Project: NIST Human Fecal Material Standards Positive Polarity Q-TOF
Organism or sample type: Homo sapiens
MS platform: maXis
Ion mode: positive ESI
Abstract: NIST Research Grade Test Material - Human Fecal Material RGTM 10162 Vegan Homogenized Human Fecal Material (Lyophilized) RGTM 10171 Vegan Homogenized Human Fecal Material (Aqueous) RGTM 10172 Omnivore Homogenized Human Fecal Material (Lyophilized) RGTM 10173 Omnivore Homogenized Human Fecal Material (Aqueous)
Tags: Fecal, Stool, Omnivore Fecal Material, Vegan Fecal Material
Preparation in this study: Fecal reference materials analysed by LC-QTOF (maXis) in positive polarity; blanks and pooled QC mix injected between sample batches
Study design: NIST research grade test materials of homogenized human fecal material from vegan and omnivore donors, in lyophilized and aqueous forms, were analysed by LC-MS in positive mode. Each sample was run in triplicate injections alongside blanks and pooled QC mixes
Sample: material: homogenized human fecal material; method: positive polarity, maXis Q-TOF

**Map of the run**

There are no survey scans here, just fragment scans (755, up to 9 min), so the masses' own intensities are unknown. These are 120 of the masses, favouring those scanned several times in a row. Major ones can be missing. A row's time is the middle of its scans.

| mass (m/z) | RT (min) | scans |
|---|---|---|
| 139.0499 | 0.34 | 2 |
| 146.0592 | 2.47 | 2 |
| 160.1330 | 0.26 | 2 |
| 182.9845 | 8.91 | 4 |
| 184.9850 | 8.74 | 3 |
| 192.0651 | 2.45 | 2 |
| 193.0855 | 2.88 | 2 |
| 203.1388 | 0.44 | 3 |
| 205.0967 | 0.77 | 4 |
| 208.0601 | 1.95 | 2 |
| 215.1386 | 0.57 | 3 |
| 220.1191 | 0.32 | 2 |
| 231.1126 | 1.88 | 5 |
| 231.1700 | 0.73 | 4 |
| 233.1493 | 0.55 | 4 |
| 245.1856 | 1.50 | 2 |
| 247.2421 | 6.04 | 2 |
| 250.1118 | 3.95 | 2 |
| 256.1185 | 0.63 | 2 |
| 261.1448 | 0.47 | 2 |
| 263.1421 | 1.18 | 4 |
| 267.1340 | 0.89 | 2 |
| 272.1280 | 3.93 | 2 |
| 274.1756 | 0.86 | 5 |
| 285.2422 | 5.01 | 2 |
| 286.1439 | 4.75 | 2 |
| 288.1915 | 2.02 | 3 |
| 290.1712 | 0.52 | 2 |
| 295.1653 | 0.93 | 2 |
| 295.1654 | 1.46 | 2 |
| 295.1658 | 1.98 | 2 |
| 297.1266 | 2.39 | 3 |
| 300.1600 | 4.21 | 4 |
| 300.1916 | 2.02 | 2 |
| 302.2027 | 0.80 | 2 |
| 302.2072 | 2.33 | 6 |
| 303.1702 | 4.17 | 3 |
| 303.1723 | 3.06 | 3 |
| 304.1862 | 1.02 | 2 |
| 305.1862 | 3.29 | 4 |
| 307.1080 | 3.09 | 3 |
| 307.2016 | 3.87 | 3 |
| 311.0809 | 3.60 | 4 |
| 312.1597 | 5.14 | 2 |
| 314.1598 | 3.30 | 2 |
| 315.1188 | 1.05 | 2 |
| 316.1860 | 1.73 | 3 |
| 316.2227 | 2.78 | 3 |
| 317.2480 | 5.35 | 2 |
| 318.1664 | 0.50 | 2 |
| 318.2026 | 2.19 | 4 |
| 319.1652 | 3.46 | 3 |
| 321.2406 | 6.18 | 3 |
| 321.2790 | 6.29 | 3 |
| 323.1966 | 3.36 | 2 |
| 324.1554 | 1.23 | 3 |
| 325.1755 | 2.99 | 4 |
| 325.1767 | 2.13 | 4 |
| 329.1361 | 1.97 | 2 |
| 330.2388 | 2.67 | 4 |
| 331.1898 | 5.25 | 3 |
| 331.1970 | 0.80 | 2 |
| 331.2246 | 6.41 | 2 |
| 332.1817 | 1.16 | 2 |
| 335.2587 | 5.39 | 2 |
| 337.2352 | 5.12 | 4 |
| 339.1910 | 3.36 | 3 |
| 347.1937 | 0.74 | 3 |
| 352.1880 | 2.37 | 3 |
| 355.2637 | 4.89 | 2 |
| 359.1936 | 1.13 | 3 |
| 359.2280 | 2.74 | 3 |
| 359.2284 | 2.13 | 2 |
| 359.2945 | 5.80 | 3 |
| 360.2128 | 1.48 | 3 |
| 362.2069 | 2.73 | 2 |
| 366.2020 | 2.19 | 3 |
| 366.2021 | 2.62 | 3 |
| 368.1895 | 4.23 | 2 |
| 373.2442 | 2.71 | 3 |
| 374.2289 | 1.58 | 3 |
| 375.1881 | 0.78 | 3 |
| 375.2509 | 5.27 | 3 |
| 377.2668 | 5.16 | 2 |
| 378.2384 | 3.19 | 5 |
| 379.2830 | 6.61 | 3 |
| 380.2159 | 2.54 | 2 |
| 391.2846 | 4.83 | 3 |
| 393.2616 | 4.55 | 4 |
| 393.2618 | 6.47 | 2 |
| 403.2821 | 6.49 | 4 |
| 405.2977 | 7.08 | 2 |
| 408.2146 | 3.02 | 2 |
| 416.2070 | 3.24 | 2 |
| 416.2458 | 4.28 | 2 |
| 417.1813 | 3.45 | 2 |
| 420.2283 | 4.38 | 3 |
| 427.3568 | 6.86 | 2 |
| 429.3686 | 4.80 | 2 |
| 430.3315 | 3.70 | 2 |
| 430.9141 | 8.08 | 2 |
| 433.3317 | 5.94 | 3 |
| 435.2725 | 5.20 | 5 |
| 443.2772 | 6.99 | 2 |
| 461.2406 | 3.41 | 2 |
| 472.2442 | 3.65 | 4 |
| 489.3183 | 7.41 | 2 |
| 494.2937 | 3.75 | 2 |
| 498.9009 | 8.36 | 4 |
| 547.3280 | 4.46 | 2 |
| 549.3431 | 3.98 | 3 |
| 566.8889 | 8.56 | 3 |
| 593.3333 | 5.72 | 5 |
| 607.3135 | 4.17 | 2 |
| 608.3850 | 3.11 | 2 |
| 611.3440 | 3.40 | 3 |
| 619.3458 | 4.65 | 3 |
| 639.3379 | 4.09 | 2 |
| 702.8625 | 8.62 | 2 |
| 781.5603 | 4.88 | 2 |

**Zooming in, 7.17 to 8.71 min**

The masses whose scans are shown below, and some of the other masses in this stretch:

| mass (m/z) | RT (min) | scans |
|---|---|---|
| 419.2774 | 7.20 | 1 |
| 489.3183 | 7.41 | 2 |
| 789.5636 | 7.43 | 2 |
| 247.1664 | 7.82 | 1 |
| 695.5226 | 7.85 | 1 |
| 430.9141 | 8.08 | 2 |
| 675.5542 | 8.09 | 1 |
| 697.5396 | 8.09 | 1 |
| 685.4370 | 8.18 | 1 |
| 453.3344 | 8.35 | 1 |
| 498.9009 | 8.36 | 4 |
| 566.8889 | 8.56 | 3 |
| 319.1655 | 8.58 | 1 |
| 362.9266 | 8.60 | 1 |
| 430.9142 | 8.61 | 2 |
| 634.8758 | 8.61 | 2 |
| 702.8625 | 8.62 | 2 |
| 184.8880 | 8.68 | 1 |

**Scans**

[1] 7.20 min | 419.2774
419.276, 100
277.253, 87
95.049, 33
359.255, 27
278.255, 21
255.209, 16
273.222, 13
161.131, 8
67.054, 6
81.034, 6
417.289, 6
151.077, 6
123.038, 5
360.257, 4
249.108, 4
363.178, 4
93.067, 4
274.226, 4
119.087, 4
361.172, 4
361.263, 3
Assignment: Neutral losses: C2H4O2 to 359.255. By mass alone: 81.034 C5H5O+, 67.054 C5H7+.

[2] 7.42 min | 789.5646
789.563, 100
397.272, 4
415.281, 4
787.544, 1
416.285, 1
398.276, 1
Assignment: Likely CC(CCC(=O)O)C1CCC2C3C(O)CC4CC(OC(=O)CCC(C)C5CCC6C7CCC8CC(O)CCC8(C)C7CC(O)C56C)CCC4(C)C3CCC12C or a close isomer (C48H78O7, [M+Na]+). Estimated probability 0.84.
Ranked candidates for C48H78O7 [M+Na]+: CC(CCC(=O)O)C1CCC2C3C(O)CC4CC(OC(=O)CCC(C)C5CCC6C7CCC8CC(O)CCC8(C)C7CC(O)C56C)CCC4(C)C3CCC12C 0.18; CC(CCC(=O)OC1CCC2(C)C(CCC3C2CC(O)C2(C)C(C(C)CCC(=O)O)CCC32)C1)C1CCC2C3CCC4CC(O)CCC4(C)C3CC(O)C12C 0.10; CC(CCC(=O)OC1CCC2(C)C(C1)CC(O)C1C2CCC2(C)C(C(C)CCC(=O)O)CCC12)C1CCC2C3C(O)CC4CC(O)CCC4(C)C3CCC12C 0.07; CC(CCC(=O)OC1CC2CC(O)CCC2(C)C2CCC3(C)C(C(C)CCC(=O)O)CCC3C12)C1CCC2C3C(O)CC4CC(O)CCC4(C)C3CCC12C 0.04; CC(CCC(=O)OC1CCC2(C)C(CCC3C2CC(O)C2(C)C(C(C)CCC(=O)O)CCC32)C1)C1CCC2C3C(O)CC4CC(O)CCC4(C)C3CCC12C 0.03; something else 0.58
Peak formulas, by exact mass: 397.272 = C26H37O3+; 789.563 = precursor

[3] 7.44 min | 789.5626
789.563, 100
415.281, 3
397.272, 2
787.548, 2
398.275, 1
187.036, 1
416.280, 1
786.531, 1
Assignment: Likely CC(CCC(=O)O)C1CCC2C3C(O)CC4CC(OC(=O)CCC(C)C5CCC6C7CCC8CC(O)CCC8(C)C7CC(O)C56C)CCC4(C)C3CCC12C or a close isomer (C48H78O7, [M+Na]+). Estimated probability 0.82.
Ranked candidates for C48H78O7 [M+Na]+: CC(CCC(=O)O)C1CCC2C3C(O)CC4CC(OC(=O)CCC(C)C5CCC6C7CCC8CC(O)CCC8(C)C7CC(O)C56C)CCC4(C)C3CCC12C 0.18; CC(CCC(=O)OC1CCC2(C)C(CCC3C2CC(O)C2(C)C(C(C)CCC(=O)O)CCC32)C1)C1CCC2C3CCC4CC(O)CCC4(C)C3CC(O)C12C 0.10; CC(CCC(=O)OC1CCC2(C)C(C1)CC(O)C1C2CCC2(C)C(C(C)CCC(=O)O)CCC12)C1CCC2C3C(O)CC4CC(O)CCC4(C)C3CCC12C 0.07; CC(CCC(=O)OC1CC2CC(O)CCC2(C)C2CCC3(C)C(C(C)CCC(=O)O)CCC3C12)C1CCC2C3C(O)CC4CC(O)CCC4(C)C3CCC12C 0.04; CC(CCC(=O)OC1CCC2(C)C(CCC3C2CC(O)C2(C)C(C(C)CCC(=O)O)CCC32)C1)C1CCC2C3C(O)CC4CC(O)CCC4(C)C3CCC12C 0.03; something else 0.58
Peak formulas, by exact mass: 187.036 = C9H8NaO3+; 397.272 = C26H37O3+; 789.563 = precursor

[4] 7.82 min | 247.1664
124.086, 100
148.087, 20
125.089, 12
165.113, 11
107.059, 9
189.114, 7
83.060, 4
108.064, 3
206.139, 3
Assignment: Best ion formula, uncertain: C12H19N6+. Estimated probability 0.74.
Peak formulas, by exact mass: 83.060 = C4H7N2+ loss of C8H12N4; 124.086 = C6H10N3+ loss of C6H9N3; 148.087 = C8H10N3+ loss of C4H9N3; 165.113 = C8H13N4+ loss of C4H6N2; 189.114 = C10H13N4+ loss of C2H6N2

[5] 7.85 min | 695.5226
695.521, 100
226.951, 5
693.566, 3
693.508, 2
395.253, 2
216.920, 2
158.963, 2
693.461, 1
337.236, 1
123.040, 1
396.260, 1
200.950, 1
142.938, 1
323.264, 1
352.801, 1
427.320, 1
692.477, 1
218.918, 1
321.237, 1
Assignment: Best ion formula, uncertain: C42H72NaO6+.

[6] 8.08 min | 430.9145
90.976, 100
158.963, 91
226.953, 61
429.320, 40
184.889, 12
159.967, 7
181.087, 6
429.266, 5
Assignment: Reads as salt cluster ion. Estimated probability 0.84.

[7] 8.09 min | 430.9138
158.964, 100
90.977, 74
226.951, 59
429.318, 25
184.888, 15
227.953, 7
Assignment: Reads as salt cluster ion. Estimated probability 0.84.

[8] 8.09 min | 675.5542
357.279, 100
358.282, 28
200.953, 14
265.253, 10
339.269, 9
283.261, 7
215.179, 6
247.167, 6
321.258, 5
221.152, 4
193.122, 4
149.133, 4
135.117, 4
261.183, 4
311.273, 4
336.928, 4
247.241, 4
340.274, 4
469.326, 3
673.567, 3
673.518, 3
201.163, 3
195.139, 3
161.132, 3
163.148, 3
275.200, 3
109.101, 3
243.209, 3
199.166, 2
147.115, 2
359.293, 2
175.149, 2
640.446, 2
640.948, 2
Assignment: Likely formula C42H74O6 ([M+H]+, ion C42H75O6+). Estimated probability 0.87.
Ranked candidates for C42H74O6 [M+H]+: CCCCCCC(O)CCCCCCCCCCC(=O)OC1CCC2(C)C(CCC3C2CC(O)C2(C)C(C(C)CCC(=O)O)CCC32)C1 (in silico) 0.08; CCCCCCC(O)CCCCCCCCCCC(=O)OC1CCC2(C)C(C1)CC(O)C1C2CCC2(C)C(C(C)CCC(=O)O)CCC12 (in silico) 0.06; something else 0.86
Peak formulas, by exact mass: 135.117 = C10H15+; 193.122 = C12H17O2+; 215.179 = C16H23+; 221.152 = C14H21O2+; 247.167 = C16H23O2+; 265.253 = C18H33O+; 283.261 = C18H35O2+; 321.258 = C24H33+; 339.269 = C24H35O+; 357.279 = C24H37O2+

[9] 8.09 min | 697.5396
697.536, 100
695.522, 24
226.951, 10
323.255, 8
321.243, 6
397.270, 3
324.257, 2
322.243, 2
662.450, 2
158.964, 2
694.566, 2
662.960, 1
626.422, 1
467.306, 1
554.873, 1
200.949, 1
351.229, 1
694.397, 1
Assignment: Elutes with scan 8, and together they fit one molecule, C42H74O6, as [M+H]+ there and [M+Na]+ here. That would make the ion C42H74NaO6+.

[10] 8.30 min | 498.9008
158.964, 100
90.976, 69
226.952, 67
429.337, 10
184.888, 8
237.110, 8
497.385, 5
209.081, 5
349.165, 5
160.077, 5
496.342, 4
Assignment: Reads as salt cluster ion. Estimated probability 0.96.

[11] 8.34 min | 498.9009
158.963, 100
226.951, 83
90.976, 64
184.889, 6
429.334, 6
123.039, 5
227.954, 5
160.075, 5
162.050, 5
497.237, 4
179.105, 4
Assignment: Reads as salt cluster ion. Estimated probability 0.96.

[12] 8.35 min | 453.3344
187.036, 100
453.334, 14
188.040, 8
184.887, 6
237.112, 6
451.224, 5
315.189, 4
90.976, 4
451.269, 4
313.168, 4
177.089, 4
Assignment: Best ion formula, uncertain: C28H46NaO3+. Estimated probability 0.58.
Ranked candidates for C28H46O3 [M+Na]+: Cc1c(O)cc2c(c1C=O)OC(C)(CCCC(C)CCCC(C)CCCC(C)C)CC2 0.11; Cc1cc(O)c(C=O)c2c1OC(C)(CCCC(C)CCCC(C)CCCC(C)C)CC2 0.10; CC(=O)c1c(O)ccc2c1OC(C)(CCCC(C)CCCC(C)CCCC(C)C)CC2 0.06; CC(=O)c1cc2c(cc1O)OC(C)(CCCC(C)CCCC(C)CCCC(C)C)CC2 0.04; something else 0.69
Peak formulas, by exact mass: 187.036 = C9H8NaO3+; 315.189 = C18H28NaO3+ loss of C10H18; 453.334 = precursor

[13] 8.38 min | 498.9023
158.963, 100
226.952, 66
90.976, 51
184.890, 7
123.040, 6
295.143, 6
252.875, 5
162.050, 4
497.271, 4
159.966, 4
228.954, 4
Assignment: Reads as salt cluster ion. Estimated probability 0.96.

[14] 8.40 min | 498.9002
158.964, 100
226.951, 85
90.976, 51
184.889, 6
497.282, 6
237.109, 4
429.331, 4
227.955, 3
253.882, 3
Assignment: Reads as salt cluster ion. Estimated probability 0.96.

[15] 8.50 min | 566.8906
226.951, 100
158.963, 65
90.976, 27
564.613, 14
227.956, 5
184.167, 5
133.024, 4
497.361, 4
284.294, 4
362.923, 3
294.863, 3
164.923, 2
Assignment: Reads as salt cluster ion. Estimated probability 0.80.

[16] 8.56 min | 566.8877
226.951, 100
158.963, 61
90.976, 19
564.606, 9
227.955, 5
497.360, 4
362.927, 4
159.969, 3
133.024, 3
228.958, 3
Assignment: Reads as salt cluster ion. Estimated probability 0.80.

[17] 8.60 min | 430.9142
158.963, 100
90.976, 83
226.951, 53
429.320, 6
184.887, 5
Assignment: Reads as salt cluster ion. Estimated probability 0.84.

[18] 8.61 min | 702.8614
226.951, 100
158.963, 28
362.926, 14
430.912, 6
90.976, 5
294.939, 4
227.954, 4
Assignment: Reads as salt cluster ion. A better scan would help confirm this. Estimated probability 0.70.

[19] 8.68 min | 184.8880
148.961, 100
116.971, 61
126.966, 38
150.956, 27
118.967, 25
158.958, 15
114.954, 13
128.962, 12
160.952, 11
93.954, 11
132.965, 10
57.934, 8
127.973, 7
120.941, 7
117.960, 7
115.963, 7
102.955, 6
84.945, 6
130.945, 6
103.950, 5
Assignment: Reads as inorganic or metal-containing ion. Estimated probability 0.80.

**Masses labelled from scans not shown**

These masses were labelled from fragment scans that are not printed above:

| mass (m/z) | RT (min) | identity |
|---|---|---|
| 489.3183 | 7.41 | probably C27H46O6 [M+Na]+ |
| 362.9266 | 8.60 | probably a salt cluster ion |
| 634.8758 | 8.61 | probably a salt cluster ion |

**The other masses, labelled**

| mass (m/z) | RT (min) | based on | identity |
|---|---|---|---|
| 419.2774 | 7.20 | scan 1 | unknown |
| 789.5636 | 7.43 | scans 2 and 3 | likely CC(CCC(=O)O)C1CCC2C3C(O)CC4CC(OC(=O)CCC(C)C5CCC6C7CCC8CC(O)CCC8(C)C7CC(O)C56C)CCC4(C)C3CCC12C or an isomer, C48H78O7 [M+Na]+ |
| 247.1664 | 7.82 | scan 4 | tentatively C12H19N6+ |
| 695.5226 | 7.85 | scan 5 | tentatively C42H72NaO6+ |
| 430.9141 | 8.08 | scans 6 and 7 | probably a salt cluster ion |
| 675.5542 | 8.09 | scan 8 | probably C42H74O6 [M+H]+ |
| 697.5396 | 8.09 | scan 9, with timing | probably [M+Na]+ of the molecule that gives 675.5542 (C42H74O6) |
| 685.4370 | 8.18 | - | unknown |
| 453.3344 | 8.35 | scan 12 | tentatively C28H46NaO3+ |
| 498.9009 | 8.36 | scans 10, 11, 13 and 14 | probably a salt cluster ion |
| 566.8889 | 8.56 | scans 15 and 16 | probably a salt cluster ion |
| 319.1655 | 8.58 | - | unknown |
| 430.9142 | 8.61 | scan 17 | probably a salt cluster ion |
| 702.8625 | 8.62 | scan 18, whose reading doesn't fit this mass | unknown |
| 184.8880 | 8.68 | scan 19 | probably an inorganic or metal-containing ion |

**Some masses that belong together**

- At 8.09 min, 2 masses probably come from one molecule, C42H74O6: 675.5542 [M+H]+ and 697.5396 [M+Na]+.